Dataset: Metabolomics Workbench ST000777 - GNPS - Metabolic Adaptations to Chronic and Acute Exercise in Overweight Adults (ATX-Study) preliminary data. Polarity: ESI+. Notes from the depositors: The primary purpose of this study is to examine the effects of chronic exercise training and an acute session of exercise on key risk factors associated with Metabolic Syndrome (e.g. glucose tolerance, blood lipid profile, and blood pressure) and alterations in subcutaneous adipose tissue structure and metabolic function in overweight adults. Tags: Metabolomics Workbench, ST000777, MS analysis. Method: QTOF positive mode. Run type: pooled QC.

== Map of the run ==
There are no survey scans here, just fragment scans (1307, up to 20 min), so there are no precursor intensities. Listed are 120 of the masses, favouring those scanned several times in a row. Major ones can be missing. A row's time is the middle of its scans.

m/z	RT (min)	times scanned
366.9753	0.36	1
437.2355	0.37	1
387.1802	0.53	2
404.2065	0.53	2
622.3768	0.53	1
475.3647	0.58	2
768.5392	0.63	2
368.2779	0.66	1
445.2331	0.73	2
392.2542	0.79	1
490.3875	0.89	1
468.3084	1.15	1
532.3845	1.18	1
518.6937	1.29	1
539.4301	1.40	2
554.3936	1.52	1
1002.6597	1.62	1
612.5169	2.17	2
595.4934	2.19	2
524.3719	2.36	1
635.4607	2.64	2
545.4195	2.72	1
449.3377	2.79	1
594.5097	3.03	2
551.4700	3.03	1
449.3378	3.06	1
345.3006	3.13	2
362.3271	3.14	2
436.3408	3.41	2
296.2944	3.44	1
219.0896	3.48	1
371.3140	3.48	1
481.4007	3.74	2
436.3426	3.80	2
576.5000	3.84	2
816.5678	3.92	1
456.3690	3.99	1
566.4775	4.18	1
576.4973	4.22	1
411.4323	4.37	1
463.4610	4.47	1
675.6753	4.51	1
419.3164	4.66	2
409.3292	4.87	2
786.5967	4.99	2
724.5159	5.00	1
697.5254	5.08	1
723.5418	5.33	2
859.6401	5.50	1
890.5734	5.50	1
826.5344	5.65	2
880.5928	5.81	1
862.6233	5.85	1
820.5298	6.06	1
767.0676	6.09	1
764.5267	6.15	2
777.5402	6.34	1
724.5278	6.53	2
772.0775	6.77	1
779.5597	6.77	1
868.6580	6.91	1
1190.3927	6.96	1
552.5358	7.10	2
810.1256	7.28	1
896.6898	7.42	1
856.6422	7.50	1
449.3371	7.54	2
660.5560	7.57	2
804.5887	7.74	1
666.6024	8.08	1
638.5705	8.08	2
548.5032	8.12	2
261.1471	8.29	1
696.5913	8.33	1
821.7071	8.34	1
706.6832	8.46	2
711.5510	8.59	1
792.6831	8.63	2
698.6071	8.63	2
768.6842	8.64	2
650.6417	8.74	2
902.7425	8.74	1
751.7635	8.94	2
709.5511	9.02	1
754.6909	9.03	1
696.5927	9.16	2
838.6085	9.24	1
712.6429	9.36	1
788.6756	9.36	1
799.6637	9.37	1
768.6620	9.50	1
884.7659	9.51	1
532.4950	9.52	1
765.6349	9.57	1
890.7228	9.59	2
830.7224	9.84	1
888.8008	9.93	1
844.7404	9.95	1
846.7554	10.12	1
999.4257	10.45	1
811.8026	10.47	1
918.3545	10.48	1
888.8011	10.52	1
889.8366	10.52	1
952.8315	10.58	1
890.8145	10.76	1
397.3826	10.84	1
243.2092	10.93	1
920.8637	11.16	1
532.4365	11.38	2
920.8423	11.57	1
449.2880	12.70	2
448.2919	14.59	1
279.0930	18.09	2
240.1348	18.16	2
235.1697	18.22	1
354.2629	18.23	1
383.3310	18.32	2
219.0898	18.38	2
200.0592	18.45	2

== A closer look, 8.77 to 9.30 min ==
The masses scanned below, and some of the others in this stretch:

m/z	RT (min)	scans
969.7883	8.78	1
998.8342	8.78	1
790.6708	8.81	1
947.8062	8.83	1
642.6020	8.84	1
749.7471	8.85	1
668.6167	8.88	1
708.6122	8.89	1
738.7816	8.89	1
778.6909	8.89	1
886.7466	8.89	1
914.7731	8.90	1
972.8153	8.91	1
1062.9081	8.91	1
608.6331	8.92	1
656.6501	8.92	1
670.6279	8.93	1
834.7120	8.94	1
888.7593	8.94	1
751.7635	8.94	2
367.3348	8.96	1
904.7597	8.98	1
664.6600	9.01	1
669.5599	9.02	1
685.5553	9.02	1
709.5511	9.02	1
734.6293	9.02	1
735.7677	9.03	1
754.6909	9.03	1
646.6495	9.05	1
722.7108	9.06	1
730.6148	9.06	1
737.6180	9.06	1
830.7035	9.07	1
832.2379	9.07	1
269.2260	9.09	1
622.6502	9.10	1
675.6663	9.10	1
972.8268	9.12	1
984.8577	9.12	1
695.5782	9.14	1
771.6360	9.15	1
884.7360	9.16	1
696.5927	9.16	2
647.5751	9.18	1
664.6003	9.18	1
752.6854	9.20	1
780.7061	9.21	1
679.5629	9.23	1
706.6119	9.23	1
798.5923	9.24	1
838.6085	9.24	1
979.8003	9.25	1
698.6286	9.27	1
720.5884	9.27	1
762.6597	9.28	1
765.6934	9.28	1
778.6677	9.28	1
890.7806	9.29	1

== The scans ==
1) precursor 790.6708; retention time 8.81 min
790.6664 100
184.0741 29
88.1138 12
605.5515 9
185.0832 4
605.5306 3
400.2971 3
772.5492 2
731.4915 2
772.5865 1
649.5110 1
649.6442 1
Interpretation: [M+H]+ of PC O-37:0, C45H92NO7P (rule-based lipid annotation).
Peak assignments:
- 184.0741 C5H15NO4P+
- 185.0832 C12H11NO+•
- 400.2971 C22H43NO3P+
- 605.5306 C35H74O5P+
- 790.6664 precursor

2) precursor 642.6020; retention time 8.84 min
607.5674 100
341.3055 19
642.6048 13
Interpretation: Ion formula probably C39H80NO5+.
Peak assignments:
- 341.3055 C21H41O3+
- 607.5674 C39H75O4+ loss of H2O + NH3
- 642.6048 precursor

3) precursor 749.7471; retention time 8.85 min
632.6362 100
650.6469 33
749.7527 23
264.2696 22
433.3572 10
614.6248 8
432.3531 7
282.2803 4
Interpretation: Lipid Cer 48:2;O2 (C48H93NO3, [M+NH4]+); chains and positions are not fixed.
Peak assignments:
- 264.2696 C18H34N+
- 282.2803 C18H36NO+
- 632.6362 C42H82NO2+
- 650.6469 C42H84NO3+ loss of C6H13N
- 749.7527 precursor

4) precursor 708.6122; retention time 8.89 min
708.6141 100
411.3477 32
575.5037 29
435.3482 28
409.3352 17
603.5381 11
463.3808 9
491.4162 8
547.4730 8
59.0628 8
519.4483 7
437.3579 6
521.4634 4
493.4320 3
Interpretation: The ion is C43H82NO6+. Class: Glycerolipids.
Peak assignments:
- 411.3477 C25H47O4+
- 435.3482 C27H47O4+
- 463.3808 C29H51O4+
- 547.4730 C35H63O4+
- 575.5037 C37H67O4+
- 603.5381 C39H71O4+
- 708.6141 precursor

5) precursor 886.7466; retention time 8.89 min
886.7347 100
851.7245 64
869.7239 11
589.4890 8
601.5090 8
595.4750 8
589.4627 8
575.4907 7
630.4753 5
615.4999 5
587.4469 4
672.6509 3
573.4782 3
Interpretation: Ion formula probably C55H100NO7+. A better scan would help confirm this.

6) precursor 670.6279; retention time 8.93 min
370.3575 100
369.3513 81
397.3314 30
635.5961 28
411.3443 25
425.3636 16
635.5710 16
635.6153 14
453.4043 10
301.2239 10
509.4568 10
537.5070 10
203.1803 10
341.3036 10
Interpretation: Not annotated.

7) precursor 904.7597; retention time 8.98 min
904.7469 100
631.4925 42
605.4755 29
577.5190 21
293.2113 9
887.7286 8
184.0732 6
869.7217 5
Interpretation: C55H98O8, [M+NH4]+: TG 52:4;O2 or an isomer (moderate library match). Only the total of carbons and double bonds is known. (triacylglycerol).
Peak assignments:
- 293.2113 C18H29O3+
- 577.5190 C37H69O4+
- 605.4755 C37H65O6+
- 631.4925 C39H67O6+

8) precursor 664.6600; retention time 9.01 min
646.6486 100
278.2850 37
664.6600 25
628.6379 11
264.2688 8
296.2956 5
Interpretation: Likely formula C43H85NO3 ([M+H]+, ion C43H86NO3+). Class: Sphingolipids.
Peak assignments:
- 264.2688 C18H34N+
- 278.2850 C19H36N+
- 296.2956 C19H38NO+
- 628.6379 C43H82NO+ loss of 2 H2O
- 646.6486 C43H84NO2+ loss of H2O
- 664.6600 precursor

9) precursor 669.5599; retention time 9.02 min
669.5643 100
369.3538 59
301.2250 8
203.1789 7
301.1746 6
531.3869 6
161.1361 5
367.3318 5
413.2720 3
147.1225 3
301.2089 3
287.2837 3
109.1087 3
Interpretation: Likely formula C47H72O2 ([M+H]+, ion C47H73O2+). A better scan would help confirm this.
Ranked candidates for C47H72O2 [M+H]+:
- CC(C=CC1=C(C)CCCC1(C)C)=CC=CC(C)=CC(=O)OC1CCC2(C)C(=CCC3C2CCC2(C)C(C(C)CCCC(C)C)CCC32)C1, p=0.18
- CC(C=CC1=C(C)CCCC1(C)C)=CC=CC(C)=CC(=O)OC1CCC2(C)C(=CCC3C4CC(C(C)CCCC(C)C)CC4(C)CCC32)C1, p=0.08
- something else, p=0.74
Peak assignments:
- 203.1789 C15H23+
- 369.3538 C27H45+
- 669.5643 precursor

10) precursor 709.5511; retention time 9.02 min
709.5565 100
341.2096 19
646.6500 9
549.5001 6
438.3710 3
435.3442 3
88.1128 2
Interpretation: Likely the lipid CE 20:5;O (C47H74O3, [M+Na]+). Another ion of the same compound would help confirm this.
Peak assignments:
- 341.2096 C20H30NaO3+
- 549.5001 C37H66NaO+
- 709.5565 precursor

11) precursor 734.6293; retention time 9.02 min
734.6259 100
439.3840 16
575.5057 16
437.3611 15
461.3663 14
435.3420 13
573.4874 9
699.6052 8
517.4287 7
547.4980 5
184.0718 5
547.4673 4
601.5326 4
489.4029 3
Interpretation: The ion is best explained as C45H84NO6+.
Peak assignments:
- 437.3611 C27H49O4+
- 461.3663 C29H49O4+
- 517.4287 C33H57O4+
- 573.4874 C37H65O4+
- 575.5057 C37H67O4+
- 601.5326 C43H69O+
- 734.6259 precursor

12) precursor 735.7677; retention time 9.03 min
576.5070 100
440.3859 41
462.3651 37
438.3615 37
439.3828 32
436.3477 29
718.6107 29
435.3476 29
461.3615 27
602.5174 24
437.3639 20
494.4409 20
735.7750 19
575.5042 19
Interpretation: No annotation.

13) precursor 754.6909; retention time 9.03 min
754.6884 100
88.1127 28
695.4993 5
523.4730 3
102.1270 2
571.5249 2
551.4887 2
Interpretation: Low-mass fragments fit 102.1270 C6H16N+, 88.1127 C5H14N+.

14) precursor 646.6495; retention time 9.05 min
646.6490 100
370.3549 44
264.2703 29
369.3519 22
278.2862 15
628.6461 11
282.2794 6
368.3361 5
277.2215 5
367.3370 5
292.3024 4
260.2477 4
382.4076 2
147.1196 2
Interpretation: Comes out with scan 8, and the two masses fit one molecule, C43H85NO3, as [M+H]+ there and [M+H-H2O]+ here. So this ion is probably C43H84NO2+.

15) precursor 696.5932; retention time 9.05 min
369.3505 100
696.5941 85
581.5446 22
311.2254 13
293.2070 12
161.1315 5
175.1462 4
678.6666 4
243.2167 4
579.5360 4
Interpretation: Likely formula C45H74O4 ([M+NH4]+, ion C45H78NO4+). A better scan would help confirm this.
Peak assignments:
- 311.2254 C21H29NO+•
- 369.3505 C27H45+
- 696.5941 precursor

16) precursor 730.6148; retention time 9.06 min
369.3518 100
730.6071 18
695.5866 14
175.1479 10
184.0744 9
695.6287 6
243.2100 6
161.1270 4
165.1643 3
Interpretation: Likely the lipid CE 22:6;O (C49H76O3, [M+NH4]+).
Peak assignments:
- 175.1479 C13H19+
- 243.2100 C18H27+
- 369.3518 C27H45+
- 730.6071 precursor

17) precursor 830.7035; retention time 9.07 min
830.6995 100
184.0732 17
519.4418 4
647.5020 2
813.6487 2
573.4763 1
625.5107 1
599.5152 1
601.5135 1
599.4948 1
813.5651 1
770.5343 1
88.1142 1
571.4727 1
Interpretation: Lipid: PC O-40:1 (C48H96NO7P, [M+H]+).
Peak assignments:
- 184.0732 C5H15NO4P+
- 599.5152 C36H72O4P+
- 647.5020 C36H72O7P+
- 830.6995 precursor

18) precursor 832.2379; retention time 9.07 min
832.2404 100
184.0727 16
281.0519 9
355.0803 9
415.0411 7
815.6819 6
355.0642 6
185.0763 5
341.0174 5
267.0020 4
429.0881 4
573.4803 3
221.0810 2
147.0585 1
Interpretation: Likely siloxane background ion. A better scan would help confirm this.

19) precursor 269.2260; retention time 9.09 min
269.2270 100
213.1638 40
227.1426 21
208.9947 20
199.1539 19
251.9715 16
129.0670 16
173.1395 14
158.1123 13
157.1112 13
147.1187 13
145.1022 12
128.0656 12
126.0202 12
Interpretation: Neutral losses: C4H8 to 213.1638. Low-mass fragments fit 145.1022 C11H13+.

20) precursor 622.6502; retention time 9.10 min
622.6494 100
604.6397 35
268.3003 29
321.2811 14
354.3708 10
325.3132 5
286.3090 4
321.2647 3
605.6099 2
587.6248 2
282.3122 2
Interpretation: Likely formula C41H83NO2 ([M+H]+, ion C41H84NO2+).
Ranked candidates for C41H83NO2 [M+H]+:
- CCCCCCCCCCCCCCCCCCCCCCC(=O)NC(C)C(O)CCCCCCCCCCCCCCC (in silico), p=0.18
- something else, p=0.82
Peak assignments:
- 268.3003 C18H38N+
- 604.6397 C41H82NO+ loss of H2O
- 622.6494 precursor

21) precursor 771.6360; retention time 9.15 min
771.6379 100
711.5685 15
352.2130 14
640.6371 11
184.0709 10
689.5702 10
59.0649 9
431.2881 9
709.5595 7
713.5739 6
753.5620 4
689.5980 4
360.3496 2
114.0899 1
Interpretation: A weak lead: SM 39:2;O2, C44H87N2O6P, [M+H]+.

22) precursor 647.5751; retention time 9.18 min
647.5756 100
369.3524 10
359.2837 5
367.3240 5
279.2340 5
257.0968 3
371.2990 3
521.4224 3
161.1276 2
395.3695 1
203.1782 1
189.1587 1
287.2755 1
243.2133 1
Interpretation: Likely formula C45H74O2 ([M+H]+, ion C45H75O2+).

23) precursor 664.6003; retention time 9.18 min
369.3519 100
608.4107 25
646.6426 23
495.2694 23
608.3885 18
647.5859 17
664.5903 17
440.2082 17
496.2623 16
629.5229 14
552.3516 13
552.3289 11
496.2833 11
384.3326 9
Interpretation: Elutes with scan 22, and together they fit one molecule, C45H74O2, as [M+H]+ there and [M+NH4]+ here. Lipid: CE 18:3 (C45H74O2, [M+NH4]+). The chain is known only by its carbons and double bonds.
Peak assignments:
- 369.3519 C27H45+

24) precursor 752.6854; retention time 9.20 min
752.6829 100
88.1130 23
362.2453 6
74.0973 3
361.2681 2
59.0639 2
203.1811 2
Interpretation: Low-mass fragments fit 88.1130 C5H14N+, 74.0973 C4H12N+.

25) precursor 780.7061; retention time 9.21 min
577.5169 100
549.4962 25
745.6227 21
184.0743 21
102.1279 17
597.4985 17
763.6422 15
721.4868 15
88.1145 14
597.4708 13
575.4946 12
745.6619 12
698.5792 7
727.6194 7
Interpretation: Ion formula probably C48H94NO6+. A better scan would help confirm this.

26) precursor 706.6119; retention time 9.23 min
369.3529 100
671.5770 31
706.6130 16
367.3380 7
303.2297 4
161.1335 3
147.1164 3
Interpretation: Lipid CE 20:4;O (C47H76O3, [M+NH4]+); chains and positions are not fixed.
Peak assignments:
- 367.3380 C27H43+
- 369.3529 C27H45+
- 671.5770 C47H75O2+ loss of H2O + NH3
- 706.6130 precursor

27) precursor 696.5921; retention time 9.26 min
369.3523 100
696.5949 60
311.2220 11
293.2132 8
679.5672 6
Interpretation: Likely formula C45H74O4 ([M+NH4]+, ion C45H78NO4+).
Peak assignments:
- 293.2132 C18H29O3+
- 311.2220 C18H31O4+
- 369.3523 C27H45+
- 679.5672 C45H75O4+ loss of NH3
- 696.5949 precursor

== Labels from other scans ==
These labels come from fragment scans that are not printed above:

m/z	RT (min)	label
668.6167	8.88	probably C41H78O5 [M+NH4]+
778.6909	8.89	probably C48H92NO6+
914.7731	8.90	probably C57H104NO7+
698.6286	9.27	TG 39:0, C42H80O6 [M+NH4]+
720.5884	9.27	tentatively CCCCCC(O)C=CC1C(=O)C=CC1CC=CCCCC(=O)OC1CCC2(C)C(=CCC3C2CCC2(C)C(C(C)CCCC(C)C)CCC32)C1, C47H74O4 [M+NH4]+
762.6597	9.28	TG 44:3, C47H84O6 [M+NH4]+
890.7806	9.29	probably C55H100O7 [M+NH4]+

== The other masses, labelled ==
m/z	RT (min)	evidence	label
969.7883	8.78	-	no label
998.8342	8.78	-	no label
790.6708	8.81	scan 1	PC O-37:0, C45H92NO7P [M+H]+
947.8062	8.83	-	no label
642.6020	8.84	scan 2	tentatively C39H80NO5+
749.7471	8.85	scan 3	Cer 48:2;O2, C48H93NO3 [M+NH4]+
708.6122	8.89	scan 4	C43H82NO6+
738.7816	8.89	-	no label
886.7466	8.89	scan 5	tentatively C55H100NO7+
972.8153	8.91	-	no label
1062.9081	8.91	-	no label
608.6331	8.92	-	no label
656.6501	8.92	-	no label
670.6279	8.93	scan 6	no label
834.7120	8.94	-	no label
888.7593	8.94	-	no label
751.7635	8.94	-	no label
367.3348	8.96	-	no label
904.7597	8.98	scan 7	tentatively TG 52:4;O2 or an isomer, C55H98O8 [M+NH4]+
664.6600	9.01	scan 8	probably C43H85NO3 [M+H]+
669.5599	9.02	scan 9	probably C47H72O2 [M+H]+
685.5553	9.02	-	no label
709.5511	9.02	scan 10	likely CE 20:5;O, C47H74O3 [M+Na]+
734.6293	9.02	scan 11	C45H84NO6+
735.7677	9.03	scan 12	no label
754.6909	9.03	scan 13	no label
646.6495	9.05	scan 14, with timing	probably [M+H-H2O]+ of the molecule that gives 664.6600 (C43H85NO3)
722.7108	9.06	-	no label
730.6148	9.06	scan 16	likely CE 22:6;O, C49H76O3 [M+NH4]+
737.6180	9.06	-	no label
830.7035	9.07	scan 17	PC O-40:1, C48H96NO7P [M+H]+
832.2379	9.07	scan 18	probably a siloxane background ion
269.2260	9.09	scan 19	no label
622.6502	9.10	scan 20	probably C41H83NO2 [M+H]+
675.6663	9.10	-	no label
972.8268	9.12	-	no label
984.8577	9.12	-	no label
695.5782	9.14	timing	probably [M+H-H2O]+ of the molecule that gives 730.6148 (likely CE 22:6;O)
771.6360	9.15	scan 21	tentatively SM 39:2;O2, C44H87N2O6P [M+H]+
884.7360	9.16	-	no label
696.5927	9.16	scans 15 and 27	probably C45H74O4 [M+NH4]+
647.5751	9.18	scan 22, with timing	probably [M+H]+ of the molecule that gives 664.6003 (CE 18:3)
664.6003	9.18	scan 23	CE 18:3, C45H74O2 [M+NH4]+
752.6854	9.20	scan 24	no label
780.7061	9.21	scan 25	tentatively C48H94NO6+
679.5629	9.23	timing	probably [M+H]+ of the molecule that gives 696.5927 (C45H74O4)
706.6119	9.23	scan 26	CE 20:4;O, C47H76O3 [M+NH4]+
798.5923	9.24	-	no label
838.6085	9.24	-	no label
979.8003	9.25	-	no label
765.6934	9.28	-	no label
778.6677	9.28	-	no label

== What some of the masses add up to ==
- At 9.01 min, 2 masses probably come from one molecule, C43H85NO3: 664.6600 [M+H]+ and 646.6495 [M+H-H2O]+.
- At 9.06 min, 2 masses probably come from one molecule, likely CE 22:6;O (C49H76O3): 730.6148 [M+NH4]+ and 695.5782 [M+H-H2O]+.
- At 9.16 min, 2 masses probably come from one molecule, C45H74O4: 696.5927 [M+NH4]+ and 679.5629 [M+H]+.
- At 9.18 min, 2 masses probably come from one molecule, CE 18:3 (C45H74O2): 664.6003 [M+NH4]+ and 647.5751 [M+H]+.